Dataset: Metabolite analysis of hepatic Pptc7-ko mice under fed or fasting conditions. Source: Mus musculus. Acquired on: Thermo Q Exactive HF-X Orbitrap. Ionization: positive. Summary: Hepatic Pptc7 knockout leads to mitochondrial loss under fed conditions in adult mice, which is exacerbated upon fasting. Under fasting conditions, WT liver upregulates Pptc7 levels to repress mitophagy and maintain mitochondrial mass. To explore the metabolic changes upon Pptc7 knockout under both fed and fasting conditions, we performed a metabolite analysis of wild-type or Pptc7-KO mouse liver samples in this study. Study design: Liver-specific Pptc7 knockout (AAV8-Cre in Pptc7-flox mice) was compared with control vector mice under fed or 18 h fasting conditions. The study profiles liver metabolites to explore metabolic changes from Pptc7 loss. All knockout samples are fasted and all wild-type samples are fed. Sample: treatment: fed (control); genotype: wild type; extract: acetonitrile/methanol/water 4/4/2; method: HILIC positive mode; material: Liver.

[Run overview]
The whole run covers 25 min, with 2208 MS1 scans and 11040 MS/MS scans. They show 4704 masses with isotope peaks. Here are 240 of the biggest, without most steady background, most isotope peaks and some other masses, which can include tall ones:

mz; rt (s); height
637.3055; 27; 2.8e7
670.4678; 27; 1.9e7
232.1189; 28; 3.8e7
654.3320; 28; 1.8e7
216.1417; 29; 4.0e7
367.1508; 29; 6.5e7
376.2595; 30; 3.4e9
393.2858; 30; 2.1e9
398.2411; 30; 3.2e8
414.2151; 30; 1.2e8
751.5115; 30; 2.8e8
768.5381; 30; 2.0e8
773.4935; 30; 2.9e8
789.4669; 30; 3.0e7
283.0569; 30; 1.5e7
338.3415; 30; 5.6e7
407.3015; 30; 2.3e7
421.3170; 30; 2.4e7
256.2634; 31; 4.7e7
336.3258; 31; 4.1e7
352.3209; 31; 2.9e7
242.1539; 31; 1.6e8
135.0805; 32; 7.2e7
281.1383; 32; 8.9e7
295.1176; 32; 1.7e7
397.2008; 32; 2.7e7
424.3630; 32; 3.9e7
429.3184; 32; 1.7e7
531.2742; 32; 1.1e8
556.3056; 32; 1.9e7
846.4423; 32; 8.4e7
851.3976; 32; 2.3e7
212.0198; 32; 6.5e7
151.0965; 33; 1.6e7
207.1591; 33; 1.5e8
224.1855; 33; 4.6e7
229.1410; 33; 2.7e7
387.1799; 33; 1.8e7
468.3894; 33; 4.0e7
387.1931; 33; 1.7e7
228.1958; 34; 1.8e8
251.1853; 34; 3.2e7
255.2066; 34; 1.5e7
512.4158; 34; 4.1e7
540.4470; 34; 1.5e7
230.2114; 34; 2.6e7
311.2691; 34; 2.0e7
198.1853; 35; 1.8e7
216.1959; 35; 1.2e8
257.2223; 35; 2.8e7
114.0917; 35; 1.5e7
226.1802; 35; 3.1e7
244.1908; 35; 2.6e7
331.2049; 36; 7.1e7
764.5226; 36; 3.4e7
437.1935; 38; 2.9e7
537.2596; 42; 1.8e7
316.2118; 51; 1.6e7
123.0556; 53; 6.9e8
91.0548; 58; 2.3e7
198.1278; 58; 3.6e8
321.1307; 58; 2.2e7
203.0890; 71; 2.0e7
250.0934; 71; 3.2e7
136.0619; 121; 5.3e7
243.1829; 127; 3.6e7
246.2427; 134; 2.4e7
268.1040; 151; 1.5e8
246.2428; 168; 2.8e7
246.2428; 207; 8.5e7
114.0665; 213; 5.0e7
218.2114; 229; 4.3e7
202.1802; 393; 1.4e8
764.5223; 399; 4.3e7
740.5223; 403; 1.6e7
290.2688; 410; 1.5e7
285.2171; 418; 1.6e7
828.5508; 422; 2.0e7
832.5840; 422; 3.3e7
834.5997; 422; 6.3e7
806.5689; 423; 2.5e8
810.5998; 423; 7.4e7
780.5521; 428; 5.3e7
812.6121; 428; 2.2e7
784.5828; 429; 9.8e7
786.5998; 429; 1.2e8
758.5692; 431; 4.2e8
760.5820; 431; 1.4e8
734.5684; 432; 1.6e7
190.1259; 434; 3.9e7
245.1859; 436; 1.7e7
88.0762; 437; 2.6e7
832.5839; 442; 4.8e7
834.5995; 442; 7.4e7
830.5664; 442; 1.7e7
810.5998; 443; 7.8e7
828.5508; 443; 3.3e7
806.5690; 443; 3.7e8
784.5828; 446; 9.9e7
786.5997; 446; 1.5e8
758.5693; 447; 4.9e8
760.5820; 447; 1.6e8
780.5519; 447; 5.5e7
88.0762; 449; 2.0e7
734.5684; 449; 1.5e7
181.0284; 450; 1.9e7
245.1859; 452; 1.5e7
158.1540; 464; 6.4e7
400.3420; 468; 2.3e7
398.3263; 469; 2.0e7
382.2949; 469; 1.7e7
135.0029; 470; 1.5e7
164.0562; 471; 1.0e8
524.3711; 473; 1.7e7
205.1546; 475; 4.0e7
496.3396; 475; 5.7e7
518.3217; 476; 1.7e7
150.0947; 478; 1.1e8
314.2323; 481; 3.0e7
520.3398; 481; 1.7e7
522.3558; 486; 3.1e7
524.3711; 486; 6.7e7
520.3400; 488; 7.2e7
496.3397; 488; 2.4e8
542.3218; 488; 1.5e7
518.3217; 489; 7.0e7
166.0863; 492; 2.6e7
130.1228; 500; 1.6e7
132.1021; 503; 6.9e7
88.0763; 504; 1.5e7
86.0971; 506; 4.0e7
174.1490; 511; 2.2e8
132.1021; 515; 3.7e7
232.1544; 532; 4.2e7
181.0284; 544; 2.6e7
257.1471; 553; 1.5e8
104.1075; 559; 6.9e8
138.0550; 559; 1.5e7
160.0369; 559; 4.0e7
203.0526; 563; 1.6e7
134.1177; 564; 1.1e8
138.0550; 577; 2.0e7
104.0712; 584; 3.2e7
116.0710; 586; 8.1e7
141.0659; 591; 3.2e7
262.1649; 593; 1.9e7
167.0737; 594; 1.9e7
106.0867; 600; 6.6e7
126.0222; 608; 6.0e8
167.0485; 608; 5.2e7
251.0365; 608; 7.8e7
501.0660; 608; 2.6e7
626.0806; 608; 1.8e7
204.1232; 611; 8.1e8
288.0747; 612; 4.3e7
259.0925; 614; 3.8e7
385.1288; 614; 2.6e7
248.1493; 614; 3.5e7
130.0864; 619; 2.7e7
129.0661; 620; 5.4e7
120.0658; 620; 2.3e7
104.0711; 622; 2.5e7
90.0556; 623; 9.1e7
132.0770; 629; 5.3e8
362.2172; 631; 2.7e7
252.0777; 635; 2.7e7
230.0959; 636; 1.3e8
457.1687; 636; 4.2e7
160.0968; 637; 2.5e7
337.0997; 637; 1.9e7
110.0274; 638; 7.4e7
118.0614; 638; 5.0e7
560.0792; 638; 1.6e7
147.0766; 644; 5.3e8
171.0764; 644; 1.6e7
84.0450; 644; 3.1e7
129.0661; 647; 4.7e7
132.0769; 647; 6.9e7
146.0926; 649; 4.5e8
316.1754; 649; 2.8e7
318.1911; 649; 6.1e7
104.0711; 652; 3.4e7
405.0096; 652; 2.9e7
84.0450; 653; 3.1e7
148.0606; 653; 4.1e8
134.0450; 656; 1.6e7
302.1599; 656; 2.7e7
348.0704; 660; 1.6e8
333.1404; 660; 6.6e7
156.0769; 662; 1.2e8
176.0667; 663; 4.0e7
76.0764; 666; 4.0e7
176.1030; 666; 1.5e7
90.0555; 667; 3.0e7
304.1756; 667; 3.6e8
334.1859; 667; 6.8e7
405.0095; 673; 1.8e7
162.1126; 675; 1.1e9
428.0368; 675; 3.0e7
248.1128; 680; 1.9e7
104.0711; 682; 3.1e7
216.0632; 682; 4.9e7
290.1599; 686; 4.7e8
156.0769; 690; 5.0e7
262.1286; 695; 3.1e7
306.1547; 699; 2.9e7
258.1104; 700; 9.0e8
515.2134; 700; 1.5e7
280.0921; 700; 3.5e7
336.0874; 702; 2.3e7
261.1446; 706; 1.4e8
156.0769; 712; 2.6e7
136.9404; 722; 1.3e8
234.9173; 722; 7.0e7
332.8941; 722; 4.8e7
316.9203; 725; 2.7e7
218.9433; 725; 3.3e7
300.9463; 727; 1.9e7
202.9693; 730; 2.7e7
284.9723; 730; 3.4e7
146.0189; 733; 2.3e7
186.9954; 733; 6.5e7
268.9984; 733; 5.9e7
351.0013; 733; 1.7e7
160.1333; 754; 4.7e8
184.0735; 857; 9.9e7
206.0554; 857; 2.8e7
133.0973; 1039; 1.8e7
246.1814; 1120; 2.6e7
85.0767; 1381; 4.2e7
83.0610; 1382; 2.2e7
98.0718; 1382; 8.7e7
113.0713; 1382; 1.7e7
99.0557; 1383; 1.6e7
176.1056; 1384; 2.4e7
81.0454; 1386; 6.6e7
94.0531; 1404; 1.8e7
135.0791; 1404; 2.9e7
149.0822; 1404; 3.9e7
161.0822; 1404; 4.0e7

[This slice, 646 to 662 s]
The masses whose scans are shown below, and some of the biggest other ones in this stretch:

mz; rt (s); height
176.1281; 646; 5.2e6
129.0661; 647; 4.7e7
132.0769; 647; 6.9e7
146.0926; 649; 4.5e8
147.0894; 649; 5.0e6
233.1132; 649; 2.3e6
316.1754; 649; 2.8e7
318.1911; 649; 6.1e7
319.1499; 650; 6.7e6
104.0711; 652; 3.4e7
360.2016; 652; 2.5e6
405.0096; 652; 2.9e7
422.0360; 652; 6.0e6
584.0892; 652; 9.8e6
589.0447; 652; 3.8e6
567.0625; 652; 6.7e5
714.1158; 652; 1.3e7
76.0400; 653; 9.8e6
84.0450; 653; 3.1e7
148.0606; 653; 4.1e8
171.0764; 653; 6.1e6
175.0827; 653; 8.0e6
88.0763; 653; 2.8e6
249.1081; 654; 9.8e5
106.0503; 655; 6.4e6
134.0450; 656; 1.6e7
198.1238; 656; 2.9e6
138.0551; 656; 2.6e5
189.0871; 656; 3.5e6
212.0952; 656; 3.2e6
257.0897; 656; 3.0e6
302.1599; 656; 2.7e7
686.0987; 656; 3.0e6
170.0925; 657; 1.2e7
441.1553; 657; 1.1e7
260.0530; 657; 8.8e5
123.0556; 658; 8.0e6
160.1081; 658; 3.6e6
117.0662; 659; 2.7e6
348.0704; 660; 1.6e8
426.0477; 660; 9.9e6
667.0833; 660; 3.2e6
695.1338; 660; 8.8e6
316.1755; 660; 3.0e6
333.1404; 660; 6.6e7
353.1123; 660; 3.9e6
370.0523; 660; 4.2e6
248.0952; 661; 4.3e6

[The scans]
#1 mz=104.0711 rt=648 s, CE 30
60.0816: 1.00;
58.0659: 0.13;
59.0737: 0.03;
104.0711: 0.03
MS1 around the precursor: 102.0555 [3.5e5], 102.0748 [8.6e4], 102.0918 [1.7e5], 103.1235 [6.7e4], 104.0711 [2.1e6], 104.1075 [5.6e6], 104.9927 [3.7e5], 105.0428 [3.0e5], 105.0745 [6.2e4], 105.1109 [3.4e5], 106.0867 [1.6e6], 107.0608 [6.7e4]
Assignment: C4H10NO2+; most likely C4H9NO2 as [M+H]+. No structure assigned. The spectrum may be mixed.
Peaks:
104.0711 = C4H10NO2+ precursor
60.0816 = C3H10N+ (loss of CO2)
58.0659 = C3H8N+ (loss of CH2O2)

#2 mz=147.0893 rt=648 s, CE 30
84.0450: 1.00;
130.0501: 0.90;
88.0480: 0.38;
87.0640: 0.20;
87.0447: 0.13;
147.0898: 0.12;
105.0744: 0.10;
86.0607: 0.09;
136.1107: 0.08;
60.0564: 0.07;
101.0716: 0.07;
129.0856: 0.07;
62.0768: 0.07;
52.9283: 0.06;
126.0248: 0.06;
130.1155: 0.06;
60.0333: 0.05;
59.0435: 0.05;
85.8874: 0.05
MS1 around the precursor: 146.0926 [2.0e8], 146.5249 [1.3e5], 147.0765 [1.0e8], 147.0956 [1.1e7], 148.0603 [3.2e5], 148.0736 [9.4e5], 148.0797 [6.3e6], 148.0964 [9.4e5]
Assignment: Fragments with one fitting formula: 101.0716 C4H9N2O+, 87.0447 C4H7O2+, 86.0607 C4H8NO+. The spectrum may be mixed.

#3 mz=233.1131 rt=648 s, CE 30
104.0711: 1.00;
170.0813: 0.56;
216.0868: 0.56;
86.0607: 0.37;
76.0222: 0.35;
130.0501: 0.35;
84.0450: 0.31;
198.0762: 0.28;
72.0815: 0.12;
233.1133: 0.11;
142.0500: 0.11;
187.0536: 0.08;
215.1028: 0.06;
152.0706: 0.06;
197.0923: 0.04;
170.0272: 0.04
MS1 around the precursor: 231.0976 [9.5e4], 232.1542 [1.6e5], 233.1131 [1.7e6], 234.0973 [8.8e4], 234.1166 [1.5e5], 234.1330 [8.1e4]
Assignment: [M+H]+ of C9H16N2O5; best candidate, uncertain: CC(CNC(=O)CCC(N)C(=O)O)C(=O)O. Likely class: Carboxylic acids and derivatives.
Peaks:
233.1133 = C9H17N2O5+ precursor
216.0868 = C9H14NO5+ (loss of NH3)
215.1028 = C9H15N2O4+ (loss of H2O)
198.0762 = C9H12NO4+ (loss of H2O + NH3)
197.0923 = C9H13N2O3+ (loss of 2 H2O)
170.0813 = C8H12NO3+ (loss of CH5NO2)
152.0706 = C8H10NO2+
142.0500 = C6H8NO3+ (loss of C3H9NO2)
130.0501 = C5H8NO3+
104.0711 = C4H10NO2+
86.0607 = C4H8NO+
84.0450 = C4H6NO+
72.0815 = C4H10N+
Candidates for C9H16N2O5 [M+H]+, with the chance of each:
CC(CNC(=O)CCC(N)C(=O)O)C(=O)O: 0.54
gamma-Glutamyl-GABA, NC(CCC(=O)NCCCC(=O)O)C(=O)O: 0.14
none of these: 0.32

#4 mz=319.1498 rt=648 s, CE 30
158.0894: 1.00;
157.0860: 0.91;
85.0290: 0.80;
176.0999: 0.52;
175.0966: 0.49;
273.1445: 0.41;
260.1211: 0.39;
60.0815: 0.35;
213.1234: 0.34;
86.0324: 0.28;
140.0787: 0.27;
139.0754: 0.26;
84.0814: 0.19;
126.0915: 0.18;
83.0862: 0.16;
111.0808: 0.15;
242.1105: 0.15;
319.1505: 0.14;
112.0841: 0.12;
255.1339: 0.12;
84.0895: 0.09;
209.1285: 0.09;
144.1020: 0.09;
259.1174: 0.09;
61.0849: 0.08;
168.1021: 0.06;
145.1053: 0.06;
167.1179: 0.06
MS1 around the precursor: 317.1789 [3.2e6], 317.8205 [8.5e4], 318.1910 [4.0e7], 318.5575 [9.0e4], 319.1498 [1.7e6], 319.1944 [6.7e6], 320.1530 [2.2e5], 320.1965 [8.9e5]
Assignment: C13H23N2O7+; most likely C13H22N2O7 as [M+H]+. No structure assigned. This scan alone may not settle the call. The spectrum may be mixed.
Peaks:
319.1505 = C13H23N2O7+ precursor
273.1445 = C12H21N2O5+ (loss of CH2O2)
255.1339 = C12H19N2O4+ (loss of CH2O2 + H2O)
213.1234 = C10H17N2O3+
209.1285 = C11H17N2O2+
175.0966 = C8H15O4+
168.1021 = C9H14NO2+
167.1179 = C9H15N2O+
157.0860 = C8H13O3+
144.1020 = C7H14NO2+
139.0754 = C8H11O2+
126.0915 = C7H12NO+
111.0808 = C7H11O+
85.0290 = C4H5O2+
84.0814 = C5H10N+
83.0862 = C6H11+
60.0815 = C3H10N+
Candidates for C13H22N2O7 [M+H]+, with the chance of each:
CC(=O)NC(CCCCNC(CCC(=O)O)C(=O)O)C(=O)O (in silico): 0.18
CC(=O)NCCCCC(NC(CCC(=O)O)C(=O)O)C(=O)O (in silico): 0.03
none of these: 0.79

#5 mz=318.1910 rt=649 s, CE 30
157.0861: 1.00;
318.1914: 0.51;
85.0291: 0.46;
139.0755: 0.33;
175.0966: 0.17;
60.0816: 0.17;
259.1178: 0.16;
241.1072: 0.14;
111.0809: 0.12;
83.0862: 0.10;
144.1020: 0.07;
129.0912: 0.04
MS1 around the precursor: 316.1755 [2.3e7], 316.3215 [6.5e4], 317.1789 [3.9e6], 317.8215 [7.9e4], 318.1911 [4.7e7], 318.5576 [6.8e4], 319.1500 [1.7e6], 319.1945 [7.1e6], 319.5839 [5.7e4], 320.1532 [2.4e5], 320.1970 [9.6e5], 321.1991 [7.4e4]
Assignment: A weak lead: CAR 8:1;O2, C15H27NO6, [M+H]+.
Peaks:
318.1914 = C15H28NO6+ precursor
259.1178 = C12H19O6+ (loss of C3H9N)
241.1072 = C12H17O5+
175.0966 = C8H15O4+
157.0861 = C8H13O3+
144.1020 = C7H14NO2+
139.0755 = C8H11O2+
111.0809 = C7H11O+
85.0291 = C4H5O2+
83.0862 = C6H11+
60.0816 = C3H10N+

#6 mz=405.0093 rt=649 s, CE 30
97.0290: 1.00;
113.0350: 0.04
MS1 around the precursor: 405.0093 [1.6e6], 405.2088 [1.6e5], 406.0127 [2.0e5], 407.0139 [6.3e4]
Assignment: Level 2: Uridine 5'-diphosphate | C9H14N2O12P2 | [M+H]+ | OC1C(O)C(COP(=O)(O)OP(=O)(O)O)OC1n1ccc(=O)[nH]c1=O Regioisomers cannot be ruled out by MS2.
Peaks:
113.0350 = C4H5N2O2+ (*n1ccc(=O)[nH]c1=O)
97.0290 = C5H5O2+

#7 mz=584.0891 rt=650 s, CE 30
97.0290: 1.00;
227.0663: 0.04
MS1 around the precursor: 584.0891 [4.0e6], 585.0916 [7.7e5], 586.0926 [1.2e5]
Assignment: [M+NH4]+ of C15H24N2O17P2; a weak lead is Uridine diphosphate glucose, O=c1nc(O)ccn1C1OC(COP(=O)(O)OP(=O)(O)OC2OC(CO)C(O)C(O)C2O)C(O)C1O or something close to it.
Peaks:
227.0663 = C9H11N2O5+
97.0290 = C5H5O2+

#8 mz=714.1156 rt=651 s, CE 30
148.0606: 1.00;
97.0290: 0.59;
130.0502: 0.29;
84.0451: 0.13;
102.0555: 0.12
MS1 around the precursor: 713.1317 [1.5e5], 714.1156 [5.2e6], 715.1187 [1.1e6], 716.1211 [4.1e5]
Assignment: Fragments with one fitting formula: 130.0502 C5H8NO3+, 102.0555 C4H8NO2+, 97.0290 C5H5O2+, 84.0451 C4H6NO+.

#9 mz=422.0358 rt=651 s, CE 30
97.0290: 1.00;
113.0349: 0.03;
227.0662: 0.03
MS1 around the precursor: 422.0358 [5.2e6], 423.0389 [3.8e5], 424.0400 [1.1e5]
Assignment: Elutes with scan 6, and the two masses fit one molecule, C9H14N2O12P2, as [M+H]+ there and [M+NH4]+ here. [M+NH4]+ of C9H14N2O12P2, probably Uridine 5'-diphosphate, O=c1ccn(C2OC(COP(=O)(O)OP(=O)(O)O)C(O)C2O)c(=O)[nH]1.
Peaks:
97.0290 = C5H5O2+
Candidates for C9H14N2O12P2 [M+NH4]+, with the chance of each:
Uridine 5'-diphosphate, O=c1ccn(C2OC(COP(=O)(O)OP(=O)(O)O)C(O)C2O)c(=O)[nH]1: 0.88
none of these: 0.12

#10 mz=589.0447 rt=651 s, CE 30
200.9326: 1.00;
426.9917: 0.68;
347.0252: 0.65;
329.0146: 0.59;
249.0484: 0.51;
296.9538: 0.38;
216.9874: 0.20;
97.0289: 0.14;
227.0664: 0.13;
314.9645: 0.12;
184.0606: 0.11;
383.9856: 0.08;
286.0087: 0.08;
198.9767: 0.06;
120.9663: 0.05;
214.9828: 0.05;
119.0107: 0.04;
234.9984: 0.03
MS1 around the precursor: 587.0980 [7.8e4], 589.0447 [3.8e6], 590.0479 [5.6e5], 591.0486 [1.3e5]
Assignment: Comes out with scan 7, and together they fit one molecule, C15H24N2O17P2, as [M+NH4]+ there and [M+Na]+ here. C15H24N2O17P2, seen as [M+Na]+. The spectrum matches Uridine diphosphate glucose, O=c1ccn(C2OC(COP(=O)(O)OP(=O)(O)OC3OC(CO)C(O)C(O)C3O)C(O)C2O)c(=O)[nH]1 (MSI level 2). A positional isomer or stereoisomer could give the same spectrum.
Peaks:
286.0087 = C8H10NNaO7P+
227.0664 = C9H11N2O5+
216.9874 = C5H7NaO6P+
198.9767 = C5H5NaO5P+
184.0606 = C8H10NO4+
119.0107 = C5H4NaO2+
97.0289 = C5H5O2+

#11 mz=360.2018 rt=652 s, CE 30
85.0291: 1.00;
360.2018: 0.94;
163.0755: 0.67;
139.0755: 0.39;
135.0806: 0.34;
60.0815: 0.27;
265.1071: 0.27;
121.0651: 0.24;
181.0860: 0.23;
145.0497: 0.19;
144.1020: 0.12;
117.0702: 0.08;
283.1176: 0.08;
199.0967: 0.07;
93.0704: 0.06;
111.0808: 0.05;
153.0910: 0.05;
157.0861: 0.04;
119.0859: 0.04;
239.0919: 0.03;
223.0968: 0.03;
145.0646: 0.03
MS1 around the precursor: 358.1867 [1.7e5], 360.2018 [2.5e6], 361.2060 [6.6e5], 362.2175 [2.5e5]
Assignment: A weak lead: CAR 10:2;O3, C17H29NO7, [M+H]+.
Peaks:
360.2018 = C17H30NO7+ precursor
283.1176 = C14H19O6+
265.1071 = C14H17O5+
199.0967 = C10H15O4+
181.0860 = C10H13O3+
163.0755 = C10H11O2+
157.0861 = C8H13O3+
153.0910 = C9H13O2+
145.0497 = C6H9O4+
144.1020 = C7H14NO2+
139.0755 = C8H11O2+
135.0806 = C9H11O+
121.0651 = C8H9O+
117.0702 = C9H9+
111.0808 = C7H11O+
93.0704 = C7H9+
85.0291 = C4H5O2+
60.0815 = C3H10N+

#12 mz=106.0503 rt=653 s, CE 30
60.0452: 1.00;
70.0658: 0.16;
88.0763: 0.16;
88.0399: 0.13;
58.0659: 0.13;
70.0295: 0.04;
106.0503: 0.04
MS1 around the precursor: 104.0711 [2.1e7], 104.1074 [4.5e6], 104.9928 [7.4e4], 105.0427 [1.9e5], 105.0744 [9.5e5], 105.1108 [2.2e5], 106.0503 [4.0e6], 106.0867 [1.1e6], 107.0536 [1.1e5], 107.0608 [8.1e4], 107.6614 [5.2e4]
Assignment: [M+H]+ of C3H7NO3, probably SERINE, NC(CO)C(=O)O.
Peaks:
106.0503 = C3H8NO3+ precursor
88.0399 = C3H6NO2+ (loss of H2O)
70.0295 = C3H4NO+ (loss of 2 H2O)
60.0452 = C2H6NO+ (loss of CH2O2)
Candidates for C3H7NO3 [M+H]+, with the chance of each:
SERINE, NC(CO)C(=O)O: 0.85
none of these: 0.15

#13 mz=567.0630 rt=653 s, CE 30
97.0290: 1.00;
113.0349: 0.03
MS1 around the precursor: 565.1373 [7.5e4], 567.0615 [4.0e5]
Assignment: Appears at about the same time as scan 10, and the two masses fit one molecule, C15H24N2O17P2, as [M+Na]+ there and [M+H]+ here. So this ion is probably C15H25N2O17P2+.
Peaks:
97.0290 = C5H5O2+
Candidates for C15H24N2O17P2 [M+H]+, with the chance of each:
Uridine diphosphate glucose, O=c1nc(O)ccn1C1OC(COP(=O)(O)OP(=O)(O)OC2OC(CO)C(O)C(O)C2O)C(O)C1O: 0.18
O=c1ccn(C2OC(COP(=O)(O)OP(=O)(O)OC3OC(C(O)CO)C(O)C3O)C(O)C2O)c(=O)[nH]1: 0.07
O=CC(O)C(O)C(O)C(CO)OP(=O)(OCC1OC(n2ccc(=O)[nH]c2=O)C(O)C1O)OP(=O)(O)O: 0.07
O=c1ccn(C2OC(COP(=O)(O)OP(=O)(O)OC3C(O)C(O)C(O)C(O)C3O)C(O)C2O)c(=O)[nH]1: 0.05
O=c1ccn(C2OC(COP(=O)(OP(=O)(O)O)C3(CO)OC(O)C(O)C(O)C3O)C(O)C2O)c(=O)[nH]1: 0.04
none of these: 0.59

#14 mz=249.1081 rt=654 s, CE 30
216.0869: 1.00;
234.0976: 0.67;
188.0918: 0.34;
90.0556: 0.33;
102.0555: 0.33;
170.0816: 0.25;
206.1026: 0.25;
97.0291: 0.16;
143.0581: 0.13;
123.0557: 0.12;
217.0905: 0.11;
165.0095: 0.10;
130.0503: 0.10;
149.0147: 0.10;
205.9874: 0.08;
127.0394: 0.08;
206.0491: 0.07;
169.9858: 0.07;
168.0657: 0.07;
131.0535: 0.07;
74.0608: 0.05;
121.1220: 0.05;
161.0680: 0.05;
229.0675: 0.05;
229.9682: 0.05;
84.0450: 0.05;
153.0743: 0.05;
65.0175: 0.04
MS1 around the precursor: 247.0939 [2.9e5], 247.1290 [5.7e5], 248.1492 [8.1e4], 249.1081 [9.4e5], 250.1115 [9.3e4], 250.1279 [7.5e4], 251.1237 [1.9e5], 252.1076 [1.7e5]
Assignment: Best ion formula, uncertain: C9H17N2O6+.
Peaks:
206.1026 = C8H16NO5+ (loss of HNCO)
188.0918 = C8H14NO4+ (loss of CH3NO2)
170.0816 = C8H12NO3+ (loss of CH5NO3)
168.0657 = C8H10NO3+
130.0503 = C5H8NO3+
127.0394 = C6H7O3+
123.0557 = C6H7N2O+
102.0555 = C4H8NO2+
97.0291 = C5H5O2+
90.0556 = C3H8NO2+
84.0450 = C4H6NO+
74.0608 = C3H8NO+

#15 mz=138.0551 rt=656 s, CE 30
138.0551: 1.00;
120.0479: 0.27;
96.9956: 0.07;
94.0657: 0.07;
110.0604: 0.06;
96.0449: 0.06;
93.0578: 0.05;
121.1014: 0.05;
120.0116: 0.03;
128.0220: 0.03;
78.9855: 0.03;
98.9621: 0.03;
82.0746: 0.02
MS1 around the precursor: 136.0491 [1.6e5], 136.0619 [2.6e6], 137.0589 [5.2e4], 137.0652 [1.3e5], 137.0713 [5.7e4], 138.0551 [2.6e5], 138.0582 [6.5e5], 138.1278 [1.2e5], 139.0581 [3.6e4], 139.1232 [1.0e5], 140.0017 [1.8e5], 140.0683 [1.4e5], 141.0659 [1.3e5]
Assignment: Ion formula C7H8NO2+; adduct and structure open. The spectrum may be mixed.

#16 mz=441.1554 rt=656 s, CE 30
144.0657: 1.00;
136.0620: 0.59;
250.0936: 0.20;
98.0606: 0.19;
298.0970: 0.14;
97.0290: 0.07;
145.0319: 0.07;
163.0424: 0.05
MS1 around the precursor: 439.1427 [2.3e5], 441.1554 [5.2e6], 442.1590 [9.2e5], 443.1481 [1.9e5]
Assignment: [M]+ of C17H25N6O6S; best candidate, uncertain: CC(=O)NC(CC[S+](C)CC1OC(n2cnc3c(N)ncnc32)C(O)C1O)C(=O)O. Likely class: 5'-deoxyribonucleosides.
Peaks:
298.0970 = C11H16N5O3S+
250.0936 = C10H12N5O3+
163.0424 = C6H11O3S+
145.0319 = C6H9O2S+
144.0657 = C6H10NO3+
136.0620 = C5H6N5+
98.0606 = C5H8NO+
97.0290 = C5H5O2+
Candidates for C17H25N6O6S [M]+, with the chance of each:
CC(=O)NC(CC[S+](C)CC1OC(n2cnc3c(N)ncnc32)C(O)C1O)C(=O)O: 0.68
C[S+](CCCC(=O)NCC(=O)O)CC1OC(n2cnc3c(N)ncnc32)C(O)C1O (in silico): 0.03
none of these: 0.29

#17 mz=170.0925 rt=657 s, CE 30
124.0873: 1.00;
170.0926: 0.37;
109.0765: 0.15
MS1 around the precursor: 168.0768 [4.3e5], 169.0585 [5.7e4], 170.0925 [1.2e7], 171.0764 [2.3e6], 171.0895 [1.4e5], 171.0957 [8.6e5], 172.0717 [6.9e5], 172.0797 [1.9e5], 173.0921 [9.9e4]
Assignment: [M+H]+ of C7H11N3O2; best candidate, uncertain: 1-Methyl-L-histidine, Cn1cnc(CC(N)C(=O)O)c1.
Peaks:
170.0926 = C7H12N3O2+ precursor
124.0873 = C6H10N3+ (loss of CH2O2)
109.0765 = C6H9N2+ (loss of CH3NO2)
Candidates for C7H11N3O2 [M+H]+, with the chance of each:
1-Methyl-L-histidine, Cn1cnc(CC(N)C(=O)O)c1: 0.60
3-methylhistidine, Cn1cncc1CC(N)C(=O)O: 0.04
none of these: 0.36

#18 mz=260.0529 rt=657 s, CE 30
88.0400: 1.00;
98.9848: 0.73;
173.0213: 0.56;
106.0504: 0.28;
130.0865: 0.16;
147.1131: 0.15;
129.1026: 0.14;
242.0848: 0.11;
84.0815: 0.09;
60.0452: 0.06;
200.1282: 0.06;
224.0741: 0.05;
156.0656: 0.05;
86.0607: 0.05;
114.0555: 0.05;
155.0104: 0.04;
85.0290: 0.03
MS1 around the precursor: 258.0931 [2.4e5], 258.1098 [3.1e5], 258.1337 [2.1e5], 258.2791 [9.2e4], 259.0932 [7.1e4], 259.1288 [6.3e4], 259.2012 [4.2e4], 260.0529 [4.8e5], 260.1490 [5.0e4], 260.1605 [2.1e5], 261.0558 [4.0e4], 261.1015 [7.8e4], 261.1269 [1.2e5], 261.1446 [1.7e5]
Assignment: [M+H]+ of C6H14NO8P, probably glycero-3-phosphoserine, NC(COP(=O)(O)OCC(O)CO)C(=O)O.
Peaks:
173.0213 = C3H10O6P+ (loss of C3H5NO2)
130.0865 = C6H12NO2+
114.0555 = C5H8NO2+
106.0504 = C3H8NO3+
98.9848 = H4O4P+
88.0400 = C3H6NO2+
86.0607 = C4H8NO+
84.0815 = C5H10N+
60.0452 = C2H6NO+
Candidates for C6H14NO8P [M+H]+, with the chance of each:
glycero-3-phosphoserine, NC(COP(=O)(O)OCC(O)CO)C(=O)O: 0.72
NC(COP(=O)(O)OC(CO)CO)C(=O)O: 0.05
none of these: 0.23

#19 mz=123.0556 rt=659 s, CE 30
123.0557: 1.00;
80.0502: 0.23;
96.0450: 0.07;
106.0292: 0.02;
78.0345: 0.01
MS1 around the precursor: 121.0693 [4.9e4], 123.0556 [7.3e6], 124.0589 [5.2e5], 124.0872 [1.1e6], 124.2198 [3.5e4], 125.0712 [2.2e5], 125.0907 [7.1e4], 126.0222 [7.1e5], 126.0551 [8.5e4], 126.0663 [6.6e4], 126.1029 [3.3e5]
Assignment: [M+H]+ of C6H6N2O; best candidate, uncertain: Nicotinamide, NC(=O)c1cccnc1.
Peaks:
123.0557 = C6H7N2O+ precursor
106.0292 = C6H4NO+ (loss of NH3)
96.0450 = C5H6NO+ (loss of HCN)
80.0502 = C5H6N+ (loss of HNCO)
78.0345 = C5H4N+ (loss of CH3NO)
Candidates for C6H6N2O [M+H]+, with the chance of each:
Nicotinamide, NC(=O)c1cccnc1: 0.65
none of these: 0.35

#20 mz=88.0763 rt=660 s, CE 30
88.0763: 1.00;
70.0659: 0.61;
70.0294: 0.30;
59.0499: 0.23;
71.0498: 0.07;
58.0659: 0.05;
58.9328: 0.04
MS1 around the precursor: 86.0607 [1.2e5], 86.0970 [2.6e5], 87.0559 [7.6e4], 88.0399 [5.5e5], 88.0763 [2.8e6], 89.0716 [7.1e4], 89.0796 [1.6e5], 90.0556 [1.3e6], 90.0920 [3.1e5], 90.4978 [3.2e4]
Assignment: C4H10NO+; most likely C4H9NO as [M+H]+. No structure assigned.
Peaks:
88.0763 = C4H10NO+ precursor
71.0498 = C4H7O+ (loss of NH3)
70.0659 = C4H8N+ (loss of H2O)
59.0499 = C3H7O+ (loss of CH3N)
58.0659 = C3H8N+ (loss of CH2O)
Candidates for C4H9NO [M+H]+, with the chance of each:
3-aminobut-3-en-2-ol, C=C(N)C(C)O: 0.12
1-aminobut-3-en-1-ol, C=CCC(N)O: 0.04
2-methylazetidin-2-ol, CC1(O)CCN1: 0.04
none of these: 0.80

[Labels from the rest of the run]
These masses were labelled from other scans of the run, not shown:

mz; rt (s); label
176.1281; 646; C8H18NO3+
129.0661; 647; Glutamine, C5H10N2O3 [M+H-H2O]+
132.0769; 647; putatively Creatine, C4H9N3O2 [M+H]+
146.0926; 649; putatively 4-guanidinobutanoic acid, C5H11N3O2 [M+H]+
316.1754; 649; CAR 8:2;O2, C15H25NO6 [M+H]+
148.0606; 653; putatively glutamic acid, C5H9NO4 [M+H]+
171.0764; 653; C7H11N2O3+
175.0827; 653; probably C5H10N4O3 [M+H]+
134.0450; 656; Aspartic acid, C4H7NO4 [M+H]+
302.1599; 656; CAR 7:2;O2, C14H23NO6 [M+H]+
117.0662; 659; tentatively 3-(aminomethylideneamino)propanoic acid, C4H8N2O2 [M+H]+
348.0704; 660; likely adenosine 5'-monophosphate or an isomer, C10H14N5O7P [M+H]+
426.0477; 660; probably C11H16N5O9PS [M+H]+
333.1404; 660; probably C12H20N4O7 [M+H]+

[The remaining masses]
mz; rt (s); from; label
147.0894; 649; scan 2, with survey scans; probably an isotope peak of 146.0926
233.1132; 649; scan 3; tentatively CC(CNC(=O)CCC(N)C(=O)O)C(=O)O, C9H16N2O5 [M+H]+
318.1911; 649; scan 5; tentatively CAR 8:1;O2, C15H27NO6 [M+H]+
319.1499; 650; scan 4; probably C13H22N2O7 [M+H]+ (the spectrum may be mixed)
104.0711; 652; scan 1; probably C4H9NO2 [M+H]+ (the spectrum may be mixed)
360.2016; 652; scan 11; tentatively CAR 10:2;O3, C17H29NO7 [M+H]+
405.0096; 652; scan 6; putatively Uridine 5'-diphosphate, C9H14N2O12P2 [M+H]+
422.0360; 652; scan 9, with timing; probably [M+NH4]+ of the molecule that gives 405.0096 (putatively Uridine 5'-diphosphate)
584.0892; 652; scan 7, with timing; probably [M+NH4]+ of the molecule that gives 589.0447 (putatively Uridine diphosphate glucose or an isomer)
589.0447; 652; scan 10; putatively Uridine diphosphate glucose or an isomer, C15H24N2O17P2 [M+Na]+
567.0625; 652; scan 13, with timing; probably [M+H]+ of the molecule that gives 589.0447 (putatively Uridine diphosphate glucose or an isomer)
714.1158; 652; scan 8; unknown
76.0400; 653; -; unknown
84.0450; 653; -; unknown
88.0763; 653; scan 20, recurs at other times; probably C4H9NO [M+H]+ (perhaps background, or a peak's tail)
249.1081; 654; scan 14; tentatively C9H17N2O6+
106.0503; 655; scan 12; likely SERINE, C3H7NO3 [M+H]+
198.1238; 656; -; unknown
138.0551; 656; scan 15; probably C7H8NO2+ (the spectrum may be mixed)
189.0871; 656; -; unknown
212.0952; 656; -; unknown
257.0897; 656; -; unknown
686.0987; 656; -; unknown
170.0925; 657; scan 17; tentatively 1-Methyl-L-histidine, C7H11N3O2 [M+H]+
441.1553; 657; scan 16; tentatively CC(=O)NC(CC[S+](C)CC1OC(n2cnc3c(N)ncnc32)C(O)C1O)C(=O)O, C17H25N6O6S [M]+
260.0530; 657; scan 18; likely glycero-3-phosphoserine, C6H14NO8P [M+H]+
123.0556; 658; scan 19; tentatively Nicotinamide, C6H6N2O [M+H]+
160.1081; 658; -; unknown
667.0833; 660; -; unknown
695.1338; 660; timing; probably [2M+H]+ of the molecule that gives 348.0704 (likely adenosine 5'-monophosphate or an isomer)
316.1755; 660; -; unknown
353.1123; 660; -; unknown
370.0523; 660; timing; probably [M+Na]+ of the molecule that gives 348.0704 (likely adenosine 5'-monophosphate or an isomer)
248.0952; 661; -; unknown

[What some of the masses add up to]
- At 652 s, 2 masses probably come from one molecule, putatively Uridine 5'-diphosphate (C9H14N2O12P2): 405.0096 [M+H]+ and 422.0360 [M+NH4]+.
- At 652 s, 3 masses probably come from one molecule, putatively Uridine diphosphate glucose or an isomer (C15H24N2O17P2): 589.0447 [M+Na]+, 567.0625 [M+H]+ and 584.0892 [M+NH4]+.
- At 660 s, 3 masses probably come from one molecule, likely adenosine 5'-monophosphate or an isomer (C10H14N5O7P): 348.0704 [M+H]+, 370.0523 [M+Na]+ and 695.1338 [2M+H]+.